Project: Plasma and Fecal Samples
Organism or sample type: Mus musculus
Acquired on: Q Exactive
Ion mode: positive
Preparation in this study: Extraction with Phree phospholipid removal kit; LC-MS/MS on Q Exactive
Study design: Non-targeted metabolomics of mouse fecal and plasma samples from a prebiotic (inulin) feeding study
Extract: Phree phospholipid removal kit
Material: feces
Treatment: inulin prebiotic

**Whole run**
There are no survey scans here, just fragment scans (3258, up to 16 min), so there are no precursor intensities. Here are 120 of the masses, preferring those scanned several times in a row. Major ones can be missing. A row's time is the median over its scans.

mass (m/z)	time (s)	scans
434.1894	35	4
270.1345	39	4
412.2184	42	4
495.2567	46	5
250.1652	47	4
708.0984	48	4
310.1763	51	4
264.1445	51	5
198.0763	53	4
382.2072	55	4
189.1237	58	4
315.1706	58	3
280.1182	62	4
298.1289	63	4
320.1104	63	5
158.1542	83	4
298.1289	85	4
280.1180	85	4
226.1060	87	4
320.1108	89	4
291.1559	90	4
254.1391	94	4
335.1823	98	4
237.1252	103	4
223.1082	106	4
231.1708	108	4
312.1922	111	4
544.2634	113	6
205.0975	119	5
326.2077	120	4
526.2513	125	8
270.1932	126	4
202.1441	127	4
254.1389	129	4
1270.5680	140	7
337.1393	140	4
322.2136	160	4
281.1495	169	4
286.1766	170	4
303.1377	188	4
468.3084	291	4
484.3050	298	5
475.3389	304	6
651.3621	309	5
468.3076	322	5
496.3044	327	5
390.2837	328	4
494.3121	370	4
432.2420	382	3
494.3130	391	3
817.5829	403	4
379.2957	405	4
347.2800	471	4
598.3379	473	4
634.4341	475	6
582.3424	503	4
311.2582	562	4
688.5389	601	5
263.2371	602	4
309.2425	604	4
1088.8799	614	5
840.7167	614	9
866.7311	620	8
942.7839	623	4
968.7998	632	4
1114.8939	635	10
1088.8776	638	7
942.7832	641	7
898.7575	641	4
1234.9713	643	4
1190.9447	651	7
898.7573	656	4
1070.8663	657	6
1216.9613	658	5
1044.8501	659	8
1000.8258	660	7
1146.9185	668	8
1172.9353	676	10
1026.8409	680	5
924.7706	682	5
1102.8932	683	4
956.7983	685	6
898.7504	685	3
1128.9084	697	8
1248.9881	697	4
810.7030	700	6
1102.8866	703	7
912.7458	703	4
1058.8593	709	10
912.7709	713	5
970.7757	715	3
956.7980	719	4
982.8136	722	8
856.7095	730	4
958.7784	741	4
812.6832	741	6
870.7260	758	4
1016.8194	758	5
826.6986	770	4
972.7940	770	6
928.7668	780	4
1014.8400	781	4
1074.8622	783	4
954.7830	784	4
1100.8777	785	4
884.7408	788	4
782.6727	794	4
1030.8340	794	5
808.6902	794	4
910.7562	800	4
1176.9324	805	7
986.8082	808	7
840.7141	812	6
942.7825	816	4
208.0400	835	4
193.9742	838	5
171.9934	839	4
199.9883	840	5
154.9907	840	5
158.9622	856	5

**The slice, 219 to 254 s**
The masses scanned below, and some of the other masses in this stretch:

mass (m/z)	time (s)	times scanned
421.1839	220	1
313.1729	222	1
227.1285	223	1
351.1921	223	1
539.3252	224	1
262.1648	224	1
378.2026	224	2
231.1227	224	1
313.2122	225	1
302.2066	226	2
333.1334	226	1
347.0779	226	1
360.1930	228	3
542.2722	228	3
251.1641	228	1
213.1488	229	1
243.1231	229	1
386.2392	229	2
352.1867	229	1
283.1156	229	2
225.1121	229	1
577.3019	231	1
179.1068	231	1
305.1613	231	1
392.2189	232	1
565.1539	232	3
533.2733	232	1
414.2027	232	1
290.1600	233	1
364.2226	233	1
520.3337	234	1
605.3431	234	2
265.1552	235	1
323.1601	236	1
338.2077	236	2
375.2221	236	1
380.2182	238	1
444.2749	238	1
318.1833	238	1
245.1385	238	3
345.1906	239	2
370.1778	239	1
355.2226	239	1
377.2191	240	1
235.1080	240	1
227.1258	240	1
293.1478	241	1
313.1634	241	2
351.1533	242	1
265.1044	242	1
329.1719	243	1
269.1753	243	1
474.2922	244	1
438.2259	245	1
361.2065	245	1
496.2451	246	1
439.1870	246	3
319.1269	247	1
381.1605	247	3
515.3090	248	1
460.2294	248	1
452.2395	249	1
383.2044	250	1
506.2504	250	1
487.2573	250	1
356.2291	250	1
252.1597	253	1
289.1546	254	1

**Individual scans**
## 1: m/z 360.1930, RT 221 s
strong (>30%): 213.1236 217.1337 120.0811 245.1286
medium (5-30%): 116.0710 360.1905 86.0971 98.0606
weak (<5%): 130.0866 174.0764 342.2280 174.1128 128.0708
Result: Likely Phe-Pro-Pro, NC(Cc1ccccc1)C(=O)N1CCCC1C(=O)N1CCCC1C(=O)O or a close isomer (C19H25N3O4, [M+H]+). Likely class: Polypeptides.
Peak assignments: 86.0971 = C5H12N+; 98.0606 = C5H8NO+; 116.0710 = C5H10NO2+; 120.0811 = C8H10N+; 213.1236 = C10H17N2O3+; 217.1337 = C13H17N2O+; 245.1286 = C14H17N2O2+; 360.1905 = C19H26N3O4+ precursor

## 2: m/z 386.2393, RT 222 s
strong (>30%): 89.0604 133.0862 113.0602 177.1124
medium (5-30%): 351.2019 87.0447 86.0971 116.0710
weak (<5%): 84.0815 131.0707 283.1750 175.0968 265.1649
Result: Ion C16H36NO9+, likely [M+NH4]+ of C16H32O9; structure open. This scan alone may not settle the call.
Peak assignments: 87.0447 = C4H7O2+; 89.0604 = C4H9O2+; 113.0602 = C6H9O2+; 131.0707 = C6H11O3+; 133.0862 = C6H13O3+; 177.1124 = C8H17O4+; 351.2019 = C16H31O8+ loss of H2O + NH3

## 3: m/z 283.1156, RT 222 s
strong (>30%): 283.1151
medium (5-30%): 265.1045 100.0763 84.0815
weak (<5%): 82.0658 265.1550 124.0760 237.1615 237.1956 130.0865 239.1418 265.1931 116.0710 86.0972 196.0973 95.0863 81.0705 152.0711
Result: Mass differences fit H2O to 265.1045. Small ions: 152.0711 C8H10NO2+, 130.0865 C6H12NO2+, 124.0760 C7H10NO+, 116.0710 C5H10NO2+, 100.0763 C5H10NO+, 95.0863 C7H11+, 86.0972 C5H12N+, 84.0815 C5H10N+, 82.0658 C5H8N+, 81.0705 C6H9+. Commonly read as 84.0815 (lysine or pipecolate immonium), though other structures fit. Formula: undetermined. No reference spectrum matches.

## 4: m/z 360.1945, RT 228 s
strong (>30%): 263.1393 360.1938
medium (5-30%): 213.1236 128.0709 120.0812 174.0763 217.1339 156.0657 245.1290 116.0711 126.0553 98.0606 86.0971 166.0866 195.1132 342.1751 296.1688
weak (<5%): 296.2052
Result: Likely Pro-Pro-Phe, O=C(O)C(Cc1ccccc1)NC(=O)C1CCCN1C(=O)C1CCCN1 or a close isomer (C19H25N3O4, [M+H]+). Likely class: Polypeptides.
Peak assignments: 86.0971 = C5H12N+; 98.0606 = C5H8NO+; 116.0711 = C5H10NO2+; 120.0812 = C8H10N+; 126.0553 = C6H8NO2+; 128.0709 = C6H10NO2+; 156.0657 = C7H10NO3+; 166.0866 = C9H12NO2+; 174.0763 = C7H12NO4+; 195.1132 = C10H15N2O2+; 213.1236 = C10H17N2O3+; 217.1339 = C13H17N2O+; 245.1290 = C14H17N2O2+; 263.1393 = C14H19N2O3+ loss of C5H7NO; 360.1938 = C19H26N3O4+ precursor

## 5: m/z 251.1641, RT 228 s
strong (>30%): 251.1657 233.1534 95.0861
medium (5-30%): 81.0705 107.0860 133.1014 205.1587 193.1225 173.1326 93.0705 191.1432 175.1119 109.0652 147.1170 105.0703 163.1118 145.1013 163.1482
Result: Composition C15H23O3+; not identified further.
Peak assignments: 81.0705 = C6H9+; 93.0705 = C7H9+; 95.0861 = C7H11+; 105.0703 = C8H9+; 107.0860 = C8H11+; 109.0652 = C7H9O+; 133.1014 = C10H13+; 145.1013 = C11H13+; 147.1170 = C11H15+; 163.1118 = C11H15O+ loss of C4H8O2; 163.1482 = C12H19+ loss of C3H4O3; 173.1326 = C13H17+ loss of C2H6O3; 175.1119 = C12H15O+ loss of C3H8O2; 191.1432 = C13H19O+ loss of C2H4O2; 193.1225 = C12H17O2+ loss of C3H6O; 205.1587 = C14H21O+ loss of CH2O2; 233.1534 = C15H21O2+ loss of H2O; 251.1657 = C15H23O3+ precursor

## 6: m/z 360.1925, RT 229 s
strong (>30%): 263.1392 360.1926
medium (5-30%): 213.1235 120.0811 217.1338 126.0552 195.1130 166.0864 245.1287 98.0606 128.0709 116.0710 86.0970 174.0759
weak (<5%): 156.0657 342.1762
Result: Likely Pro-Pro-Phe, O=C(O)C(Cc1ccccc1)NC(=O)C1CCCN1C(=O)C1CCCN1 or a close isomer (C19H25N3O4, [M+H]+). Likely class: Polypeptides.
Peak assignments: 86.0970 = C5H12N+; 98.0606 = C5H8NO+; 116.0710 = C5H10NO2+; 120.0811 = C8H10N+; 126.0552 = C6H8NO2+; 128.0709 = C6H10NO2+; 156.0657 = C7H10NO3+; 166.0864 = C9H12NO2+; 174.0759 = C7H12NO4+; 195.1130 = C10H15N2O2+; 213.1235 = C10H17N2O3+; 217.1338 = C13H17N2O+; 245.1287 = C14H17N2O2+; 263.1392 = C14H19N2O3+ loss of C5H7NO; 360.1926 = C19H26N3O4+ precursor

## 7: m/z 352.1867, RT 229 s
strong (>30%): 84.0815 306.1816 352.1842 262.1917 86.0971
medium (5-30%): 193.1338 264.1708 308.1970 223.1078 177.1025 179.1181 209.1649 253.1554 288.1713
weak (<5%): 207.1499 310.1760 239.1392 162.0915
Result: Ion C17H26N3O5+; neutral C17H25N3O5, RDBE 7; structure open.
Peak assignments: 84.0815 = C5H10N+; 86.0971 = C5H12N+; 162.0915 = C10H12NO+; 177.1025 = C10H13N2O+; 179.1181 = C10H15N2O+; 193.1338 = C11H17N2O+; 207.1499 = C12H19N2O+; 209.1649 = C12H21N2O+; 223.1078 = C11H15N2O3+; 239.1392 = C12H19N2O3+; 253.1554 = C13H21N2O3+ loss of C4H5NO2; 262.1917 = C15H24N3O+ loss of C2H2O4; 264.1708 = C14H22N3O2+ loss of C3H4O3; 288.1713 = C16H22N3O2+ loss of CH2O2 + H2O; 306.1816 = C16H24N3O3+ loss of CH2O2; 308.1970 = C16H26N3O3+ loss of CO2; 310.1760 = C15H24N3O4+ loss of C2H2O; 352.1842 = C17H26N3O5+ precursor

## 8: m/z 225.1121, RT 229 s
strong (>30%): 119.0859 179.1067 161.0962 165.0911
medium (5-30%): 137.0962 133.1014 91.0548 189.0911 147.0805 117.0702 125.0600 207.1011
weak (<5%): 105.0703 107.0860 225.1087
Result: Composition C12H17O4+; not identified further.
Peak assignments: 91.0548 = C7H7+; 117.0702 = C9H9+; 119.0859 = C9H11+; 125.0600 = C7H9O2+; 133.1014 = C10H13+ loss of C2H4O4; 137.0962 = C9H13O+ loss of C3H4O3; 147.0805 = C10H11O+ loss of C2H6O3; 161.0962 = C11H13O+ loss of CH2O2 + H2O; 165.0911 = C10H13O2+ loss of C2H4O2; 179.1067 = C11H15O2+ loss of CH2O2; 189.0911 = C12H13O2+ loss of 2 H2O; 207.1011 = C12H15O3+ loss of H2O

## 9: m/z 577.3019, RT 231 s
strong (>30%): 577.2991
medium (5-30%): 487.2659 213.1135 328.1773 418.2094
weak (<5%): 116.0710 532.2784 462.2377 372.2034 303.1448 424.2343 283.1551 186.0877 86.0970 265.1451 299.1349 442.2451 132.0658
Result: Small ions: 132.0658 C5H10NO3+, 116.0710 C5H10NO2+, 86.0970 C5H12N+. Formula: undetermined. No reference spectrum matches.

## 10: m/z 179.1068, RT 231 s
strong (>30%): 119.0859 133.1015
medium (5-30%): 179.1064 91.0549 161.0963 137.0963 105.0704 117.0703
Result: Composition C11H15O2+; not identified further.
Peak assignments: 91.0549 = C7H7+ loss of C4H8O2; 105.0704 = C8H9+ loss of C3H6O2; 117.0703 = C9H9+ loss of C2H6O2; 119.0859 = C9H11+ loss of C2H4O2; 133.1015 = C10H13+ loss of CH2O2; 137.0963 = C9H13O+ loss of C2H2O; 161.0963 = C11H13O+ loss of H2O; 179.1064 = C11H15O2+ precursor

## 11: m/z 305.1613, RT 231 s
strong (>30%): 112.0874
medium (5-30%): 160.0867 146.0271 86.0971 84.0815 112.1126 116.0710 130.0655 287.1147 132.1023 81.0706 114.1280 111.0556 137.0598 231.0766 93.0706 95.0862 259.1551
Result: Ranked ion formulas (unconfirmed): C15H21N4O3+ 0.83. Top candidate: [M+H]+ of C15H20N4O3. Under C15H21N4O3+: assigned ions: 259.1551 C14H19N4O+, 231.0766 C12H11N2O3+, 160.0867 C9H10N3+, 137.0598 C8H9O2+, 132.1023 C6H14NO2+, 130.0655 C9H8N+, 116.0710 C5H10NO2+, 114.1280 C7H16N+, 112.1126 C7H14N+, 112.0874 C5H10N3+, 111.0556 C5H7N2O+, 95.0862 C7H11+, 93.0706 C7H9+, 86.0971 C5H12N+, 84.0815 C5H10N+, 81.0706 C6H9+. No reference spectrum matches.

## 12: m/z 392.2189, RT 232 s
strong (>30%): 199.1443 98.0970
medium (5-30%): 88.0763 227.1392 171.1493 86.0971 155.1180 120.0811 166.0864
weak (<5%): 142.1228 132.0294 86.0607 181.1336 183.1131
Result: Tentative composition C20H30N3O5+.
Peak assignments: 86.0971 = C5H12N+; 88.0763 = C4H10NO+; 98.0970 = C6H12N+; 120.0811 = C8H10N+; 132.0294 = C4H6NO4+; 142.1228 = C8H16NO+; 155.1180 = C8H15N2O+; 166.0864 = C9H12NO2+; 171.1493 = C9H19N2O+; 199.1443 = C10H19N2O2+; 227.1392 = C11H19N2O3+

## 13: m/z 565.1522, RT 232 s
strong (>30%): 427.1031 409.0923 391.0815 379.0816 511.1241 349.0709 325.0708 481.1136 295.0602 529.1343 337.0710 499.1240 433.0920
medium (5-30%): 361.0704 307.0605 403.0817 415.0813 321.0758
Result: Formula: undetermined. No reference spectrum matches.

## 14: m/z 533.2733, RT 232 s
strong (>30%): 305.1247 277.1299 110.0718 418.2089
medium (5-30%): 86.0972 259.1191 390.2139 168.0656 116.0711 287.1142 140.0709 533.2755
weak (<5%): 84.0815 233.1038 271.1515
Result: Small ions: 140.0709 C7H10NO2+, 116.0711 C5H10NO2+, 86.0972 C5H12N+. Formula: undetermined. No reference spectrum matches.

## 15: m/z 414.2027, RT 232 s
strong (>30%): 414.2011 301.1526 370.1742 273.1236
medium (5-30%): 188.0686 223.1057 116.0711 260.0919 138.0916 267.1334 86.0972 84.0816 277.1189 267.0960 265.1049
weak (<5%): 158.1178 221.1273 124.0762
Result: Small ions: 158.1178 C8H16NO2+, 138.0916 C8H12NO+, 124.0762 C7H10NO+, 116.0711 C5H10NO2+, 86.0972 C5H12N+, 84.0816 C5H10N+. Commonly read as 86.0972 (leucine or isoleucine immonium), though other structures fit. Formula: undetermined. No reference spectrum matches.

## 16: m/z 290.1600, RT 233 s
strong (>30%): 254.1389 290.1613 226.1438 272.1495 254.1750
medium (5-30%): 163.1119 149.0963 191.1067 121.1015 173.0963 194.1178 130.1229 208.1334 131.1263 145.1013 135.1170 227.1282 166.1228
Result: Tentative composition C13H24NO6+. The call may need more than this one scan.
Peak assignments: 121.1015 = C9H13+; 130.1229 = C7H16NO+; 135.1170 = C10H15+; 145.1013 = C11H13+; 149.0963 = C10H13O+; 163.1119 = C11H15O+; 166.1228 = C10H16NO+; 173.0963 = C12H13O+; 191.1067 = C12H15O2+; 194.1178 = C11H16NO2+; 208.1334 = C12H18NO2+; 226.1438 = C12H20NO3+ loss of CH2O2 + H2O; 227.1282 = C12H19O4+ loss of CH5NO2; 254.1389 = C13H20NO4+ loss of 2 H2O; 272.1495 = C13H22NO5+ loss of H2O; 290.1613 = C13H24NO6+ precursor

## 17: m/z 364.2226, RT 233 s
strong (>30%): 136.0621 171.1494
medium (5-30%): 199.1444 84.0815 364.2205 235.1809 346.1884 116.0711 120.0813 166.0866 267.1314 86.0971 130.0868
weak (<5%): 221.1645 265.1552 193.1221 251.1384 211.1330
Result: Tentative composition C19H30N3O4+. Another ion of the same compound would help confirm this.
Peak assignments: 84.0815 = C5H10N+; 86.0971 = C5H12N+; 116.0711 = C5H10NO2+; 120.0813 = C8H10N+; 130.0868 = C6H12NO2+; 166.0866 = C9H12NO2+; 171.1494 = C9H19N2O+; 193.1221 = C12H17O2+; 199.1444 = C10H19N2O2+; 221.1645 = C13H21N2O+; 235.1809 = C14H23N2O+; 265.1552 = C14H21N2O3+ loss of C5H9NO; 346.1884 = C19H26N2O4+•; 364.2205 = C19H30N3O4+ precursor

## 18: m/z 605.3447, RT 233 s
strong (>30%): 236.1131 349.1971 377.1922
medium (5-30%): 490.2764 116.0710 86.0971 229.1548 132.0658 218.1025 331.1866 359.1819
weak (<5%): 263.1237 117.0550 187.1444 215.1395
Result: Small ions: 132.0658 C5H10NO3+, 116.0710 C5H10NO2+, 86.0971 C5H12N+. Ranked ion formulas (unconfirmed): C32H49N2O9+ 0.23. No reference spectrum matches.

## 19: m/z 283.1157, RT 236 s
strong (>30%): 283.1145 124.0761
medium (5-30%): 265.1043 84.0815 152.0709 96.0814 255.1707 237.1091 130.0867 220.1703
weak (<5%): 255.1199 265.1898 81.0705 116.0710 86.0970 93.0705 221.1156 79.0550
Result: Small ions: 152.0709 C8H10NO2+, 130.0867 C6H12NO2+, 124.0761 C7H10NO+, 116.0710 C5H10NO2+, 96.0814 C6H10N+, 93.0705 C7H9+, 86.0970 C5H12N+, 84.0815 C5H10N+, 81.0705 C6H9+, 79.0550 C6H7+. Commonly read as 84.0815 (lysine or pipecolate immonium), though other structures fit. Formula: undetermined. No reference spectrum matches.

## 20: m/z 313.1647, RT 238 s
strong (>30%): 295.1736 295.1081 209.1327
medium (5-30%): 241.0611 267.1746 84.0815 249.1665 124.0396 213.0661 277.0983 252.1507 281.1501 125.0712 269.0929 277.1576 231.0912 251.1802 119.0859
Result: Small ions: 125.0712 C6H9N2O+, 124.0396 C6H6NO2+, 119.0859 C9H11+, 84.0815 C5H10N+. Commonly read as 84.0815 (lysine or pipecolate immonium), though other structures fit. Formula: undetermined. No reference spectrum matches.

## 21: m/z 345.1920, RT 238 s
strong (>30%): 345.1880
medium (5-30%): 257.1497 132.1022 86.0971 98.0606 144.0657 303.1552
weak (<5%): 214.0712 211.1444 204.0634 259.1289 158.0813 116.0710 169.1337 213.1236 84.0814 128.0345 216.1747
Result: Small ions: 144.0657 C6H10NO3+, 132.1022 C6H14NO2+, 128.0345 C5H6NO3+, 116.0710 C5H10NO2+, 98.0606 C5H8NO+, 86.0971 C5H12N+, 84.0814 C5H10N+. Commonly read as 86.0971 (leucine or isoleucine immonium), though other structures fit. Formula: undetermined. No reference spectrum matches.

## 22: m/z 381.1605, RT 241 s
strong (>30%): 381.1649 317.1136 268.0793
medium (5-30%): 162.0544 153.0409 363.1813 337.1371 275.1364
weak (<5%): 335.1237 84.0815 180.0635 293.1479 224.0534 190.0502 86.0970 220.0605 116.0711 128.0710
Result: Small ions: 128.0710 C6H10NO2+, 116.0711 C5H10NO2+, 86.0970 C5H12N+, 84.0815 C5H10N+. Formula: undetermined. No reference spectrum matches.

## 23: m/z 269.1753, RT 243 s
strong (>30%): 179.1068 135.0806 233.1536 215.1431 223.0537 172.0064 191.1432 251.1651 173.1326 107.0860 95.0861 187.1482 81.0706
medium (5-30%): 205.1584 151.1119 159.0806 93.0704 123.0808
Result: Mass differences fit H2O to 251.1651, 2 H2O to 233.1536, 3 H2O to 215.1431, CH2O2 + H2O to 205.1584. Small ions: 135.0806 C9H11O+, 123.0808 C8H11O+, 107.0860 C8H11+, 95.0861 C7H11+, 93.0704 C7H9+, 81.0706 C6H9+. Formula: undetermined. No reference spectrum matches.

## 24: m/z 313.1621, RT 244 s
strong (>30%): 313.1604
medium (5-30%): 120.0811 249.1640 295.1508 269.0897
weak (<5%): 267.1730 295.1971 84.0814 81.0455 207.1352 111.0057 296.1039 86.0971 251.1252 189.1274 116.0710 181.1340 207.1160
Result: Mass differences fit H2O to 295.1508. Small ions: 120.0811 C8H10N+, 116.0710 C5H10NO2+, 86.0971 C5H12N+, 84.0814 C5H10N+, 81.0455 C4H5N2+. Commonly read as 120.0811 (phenylalanine immonium), 84.0814 (lysine or pipecolate immonium), though other structures fit. Formula: undetermined. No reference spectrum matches.

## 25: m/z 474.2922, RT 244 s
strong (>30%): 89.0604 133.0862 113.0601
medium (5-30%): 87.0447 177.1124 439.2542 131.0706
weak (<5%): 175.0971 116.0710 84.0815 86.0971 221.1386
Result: Ion C20H44NO11+, likely [M+NH4]+ of C20H40O11; structure open.
Peak assignments: 87.0447 = C4H7O2+; 89.0604 = C4H9O2+; 113.0601 = C6H9O2+; 131.0706 = C6H11O3+; 133.0862 = C6H13O3+; 175.0971 = C8H15O4+; 177.1124 = C8H17O4+; 439.2542 = C20H39O10+ loss of H2O + NH3
Ranked candidates for C20H40O11 [M+NH4]+: O=C(O)CCCOCCOCCOCCOCCOCCOCCOCCOCCO (in silico), p=0.07; COC(=O)CCOCCOCCOCCOCCOCCOCCOCCOCCO, p=0.06; other, p=0.87

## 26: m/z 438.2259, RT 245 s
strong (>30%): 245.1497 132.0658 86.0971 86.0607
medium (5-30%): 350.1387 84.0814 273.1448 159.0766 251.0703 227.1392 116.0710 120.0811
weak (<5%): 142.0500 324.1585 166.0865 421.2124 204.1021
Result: Small ions: 159.0766 C6H11N2O3+, 132.0658 C5H10NO3+, 120.0811 C8H10N+, 116.0710 C5H10NO2+, 86.0971 C5H12N+, 86.0607 C4H8NO+, 84.0814 C5H10N+. Commonly read as 86.0971 (leucine or isoleucine immonium), though other structures fit. Formula: undetermined. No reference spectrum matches.

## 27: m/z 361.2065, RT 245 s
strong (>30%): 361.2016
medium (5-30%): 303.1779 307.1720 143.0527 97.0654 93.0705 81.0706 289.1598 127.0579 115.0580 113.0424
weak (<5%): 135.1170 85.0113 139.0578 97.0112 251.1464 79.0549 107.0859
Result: Small ions: 135.1170 C10H15+, 107.0859 C8H11+, 97.0654 C6H9O+, 93.0705 C7H9+, 81.0706 C6H9+, 79.0549 C6H7+. Ranked ion formulas (unconfirmed): C19H29N4OS+ 0.11. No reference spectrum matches.

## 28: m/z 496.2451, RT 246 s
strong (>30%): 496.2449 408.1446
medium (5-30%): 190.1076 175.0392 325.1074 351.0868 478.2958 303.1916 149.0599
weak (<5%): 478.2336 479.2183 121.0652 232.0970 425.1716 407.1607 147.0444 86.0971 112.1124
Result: Ion C27H34N3O6+, likely [M+H]+ of C27H33N3O6; structure open. This scan alone may not settle the call.
Peak assignments: 86.0971 = C5H12N+; 112.1124 = C7H14N+; 121.0652 = C8H9O+; 147.0444 = C9H7O2+; 149.0599 = C9H9O2+; 175.0392 = C10H7O3+; 190.1076 = C8H16NO4+; 232.0970 = C13H14NO3+; 303.1916 = C14H27N2O5+; 325.1074 = C19H17O5+; 351.0868 = C20H15O6+; 407.1607 = C23H23N2O5+ loss of C4H11NO; 408.1446 = C23H22NO6+ loss of C4H12N2; 425.1716 = C23H25N2O6+ loss of C4H9N; 478.2336 = C27H32N3O5+ loss of H2O; 479.2183 = C27H31N2O6+ loss of NH3; 496.2449 = C27H34N3O6+ precursor
Ranked candidates for C27H33N3O6 [M+H]+: COc1ccc2cc1Oc1cc(cc(OC)c1O)C=CC(=O)NCCCCNCCCNC(=O)C=C2, p=0.06; COc1cc2ccc1Oc1cc(cc(OC)c1O)C=CC(=O)NCCCCNCCCNC(=O)C=C2 (in silico), p=0.04; COc1c2ccc(c1OC)Oc1cc(ccc1O)C=CC(=O)NCCCNCCCCNC(=O)C=C2, p=0.03; other, p=0.87

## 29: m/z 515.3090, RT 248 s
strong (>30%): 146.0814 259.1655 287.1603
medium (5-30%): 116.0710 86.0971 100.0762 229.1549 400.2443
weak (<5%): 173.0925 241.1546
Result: Small ions: 146.0814 C6H12NO3+, 116.0710 C5H10NO2+, 100.0762 C5H10NO+, 86.0971 C5H12N+. Commonly read as 86.0971 (leucine or isoleucine immonium), though other structures fit. Formula: undetermined. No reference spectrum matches.

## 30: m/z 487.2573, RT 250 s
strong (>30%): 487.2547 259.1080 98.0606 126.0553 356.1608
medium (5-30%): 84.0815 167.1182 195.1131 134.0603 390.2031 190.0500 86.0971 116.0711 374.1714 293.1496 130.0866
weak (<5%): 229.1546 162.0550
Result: Small ions: 167.1182 C9H15N2O+, 130.0866 C6H12NO2+, 126.0553 C6H8NO2+, 116.0711 C5H10NO2+, 98.0606 C5H8NO+, 86.0971 C5H12N+, 84.0815 C5H10N+. Commonly read as 86.0971 (leucine or isoleucine immonium), 84.0815 (lysine or pipecolate immonium), though other structures fit. Formula: undetermined. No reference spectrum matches.

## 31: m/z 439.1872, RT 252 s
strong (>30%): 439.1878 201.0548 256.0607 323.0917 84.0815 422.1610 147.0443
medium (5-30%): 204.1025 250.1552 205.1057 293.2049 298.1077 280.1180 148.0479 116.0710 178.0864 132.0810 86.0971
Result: Composition C24H27N2O6+; not identified further. This scan alone may not settle the call.
Peak assignments: 84.0815 = C5H10N+; 86.0971 = C5H12N+; 116.0710 = C5H10NO2+; 132.0810 = C9H10N+; 147.0443 = C9H7O2+; 178.0864 = C10H12NO2+; 201.0548 = C12H9O3+; 204.1025 = C12H14NO2+; 256.0607 = C14H10NO4+; 280.1180 = C14H18NO5+; 298.1077 = C17H16NO4+; 323.0917 = C19H15O5+; 422.1610 = C24H24NO6+ loss of NH3; 439.1878 = C24H27N2O6+ precursor

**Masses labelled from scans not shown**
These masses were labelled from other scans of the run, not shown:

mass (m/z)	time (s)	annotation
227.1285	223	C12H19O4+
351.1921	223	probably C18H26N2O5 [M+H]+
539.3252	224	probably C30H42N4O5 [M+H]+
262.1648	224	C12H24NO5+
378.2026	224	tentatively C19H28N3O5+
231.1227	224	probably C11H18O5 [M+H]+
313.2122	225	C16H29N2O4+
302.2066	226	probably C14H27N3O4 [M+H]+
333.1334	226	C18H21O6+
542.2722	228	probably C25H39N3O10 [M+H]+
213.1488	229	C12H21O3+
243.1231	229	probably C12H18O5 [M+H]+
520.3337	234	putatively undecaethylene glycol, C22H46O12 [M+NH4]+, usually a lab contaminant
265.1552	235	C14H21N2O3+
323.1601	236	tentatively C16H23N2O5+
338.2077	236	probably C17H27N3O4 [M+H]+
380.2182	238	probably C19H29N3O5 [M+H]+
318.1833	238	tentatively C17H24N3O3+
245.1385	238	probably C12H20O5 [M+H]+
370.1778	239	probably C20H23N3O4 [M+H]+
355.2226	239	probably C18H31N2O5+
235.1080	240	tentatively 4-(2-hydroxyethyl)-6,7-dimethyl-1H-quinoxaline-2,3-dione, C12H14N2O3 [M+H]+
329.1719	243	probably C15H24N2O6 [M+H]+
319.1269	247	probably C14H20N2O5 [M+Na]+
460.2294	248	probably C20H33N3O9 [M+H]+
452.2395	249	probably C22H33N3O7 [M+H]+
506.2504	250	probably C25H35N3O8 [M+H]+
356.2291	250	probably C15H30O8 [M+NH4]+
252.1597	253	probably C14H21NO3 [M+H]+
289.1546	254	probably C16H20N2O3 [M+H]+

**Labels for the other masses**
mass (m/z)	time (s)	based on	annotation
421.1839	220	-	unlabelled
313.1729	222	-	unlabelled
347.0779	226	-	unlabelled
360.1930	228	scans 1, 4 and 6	likely Phe-Pro-Pro or an isomer, C19H25N3O4 [M+H]+
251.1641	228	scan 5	C15H23O3+
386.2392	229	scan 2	probably C16H32O9 [M+NH4]+, in a PEG-type series, so probably a contaminant
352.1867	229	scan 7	C17H26N3O5+
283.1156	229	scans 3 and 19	unlabelled
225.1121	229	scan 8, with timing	probably [M+H-H2O]+ of the molecule that gives 243.1231 (C12H18O5)
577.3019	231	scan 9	unlabelled
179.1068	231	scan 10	C11H15O2+
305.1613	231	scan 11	unlabelled
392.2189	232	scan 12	tentatively C20H30N3O5+
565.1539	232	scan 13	unlabelled
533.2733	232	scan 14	unlabelled
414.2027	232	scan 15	unlabelled
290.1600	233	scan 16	tentatively C13H24NO6+
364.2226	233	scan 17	tentatively C19H30N3O4+
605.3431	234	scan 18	unlabelled
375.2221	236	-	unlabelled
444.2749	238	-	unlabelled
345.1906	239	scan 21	unlabelled
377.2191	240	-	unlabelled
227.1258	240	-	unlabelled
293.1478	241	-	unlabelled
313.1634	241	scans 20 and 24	unlabelled
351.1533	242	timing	probably [M+Na]+ of the molecule that gives 329.1719 (C15H24N2O6)
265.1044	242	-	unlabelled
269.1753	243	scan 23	unlabelled
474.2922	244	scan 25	probably C20H40O11 [M+NH4]+, in a PEG-type series, so probably a contaminant
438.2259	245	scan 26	unlabelled
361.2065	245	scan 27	unlabelled
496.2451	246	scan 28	probably C27H33N3O6 [M+H]+
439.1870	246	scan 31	probably C24H27N2O6+
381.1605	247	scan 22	unlabelled
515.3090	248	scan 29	unlabelled
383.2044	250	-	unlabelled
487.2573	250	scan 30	unlabelled

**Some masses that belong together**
- At 229 s, 2 masses probably come from one molecule, C12H18O5: 243.1231 [M+H]+ and 225.1121 [M+H-H2O]+.
- At 243 s, 2 masses probably come from one molecule, C15H24N2O6: 329.1719 [M+H]+ and 351.1533 [M+Na]+.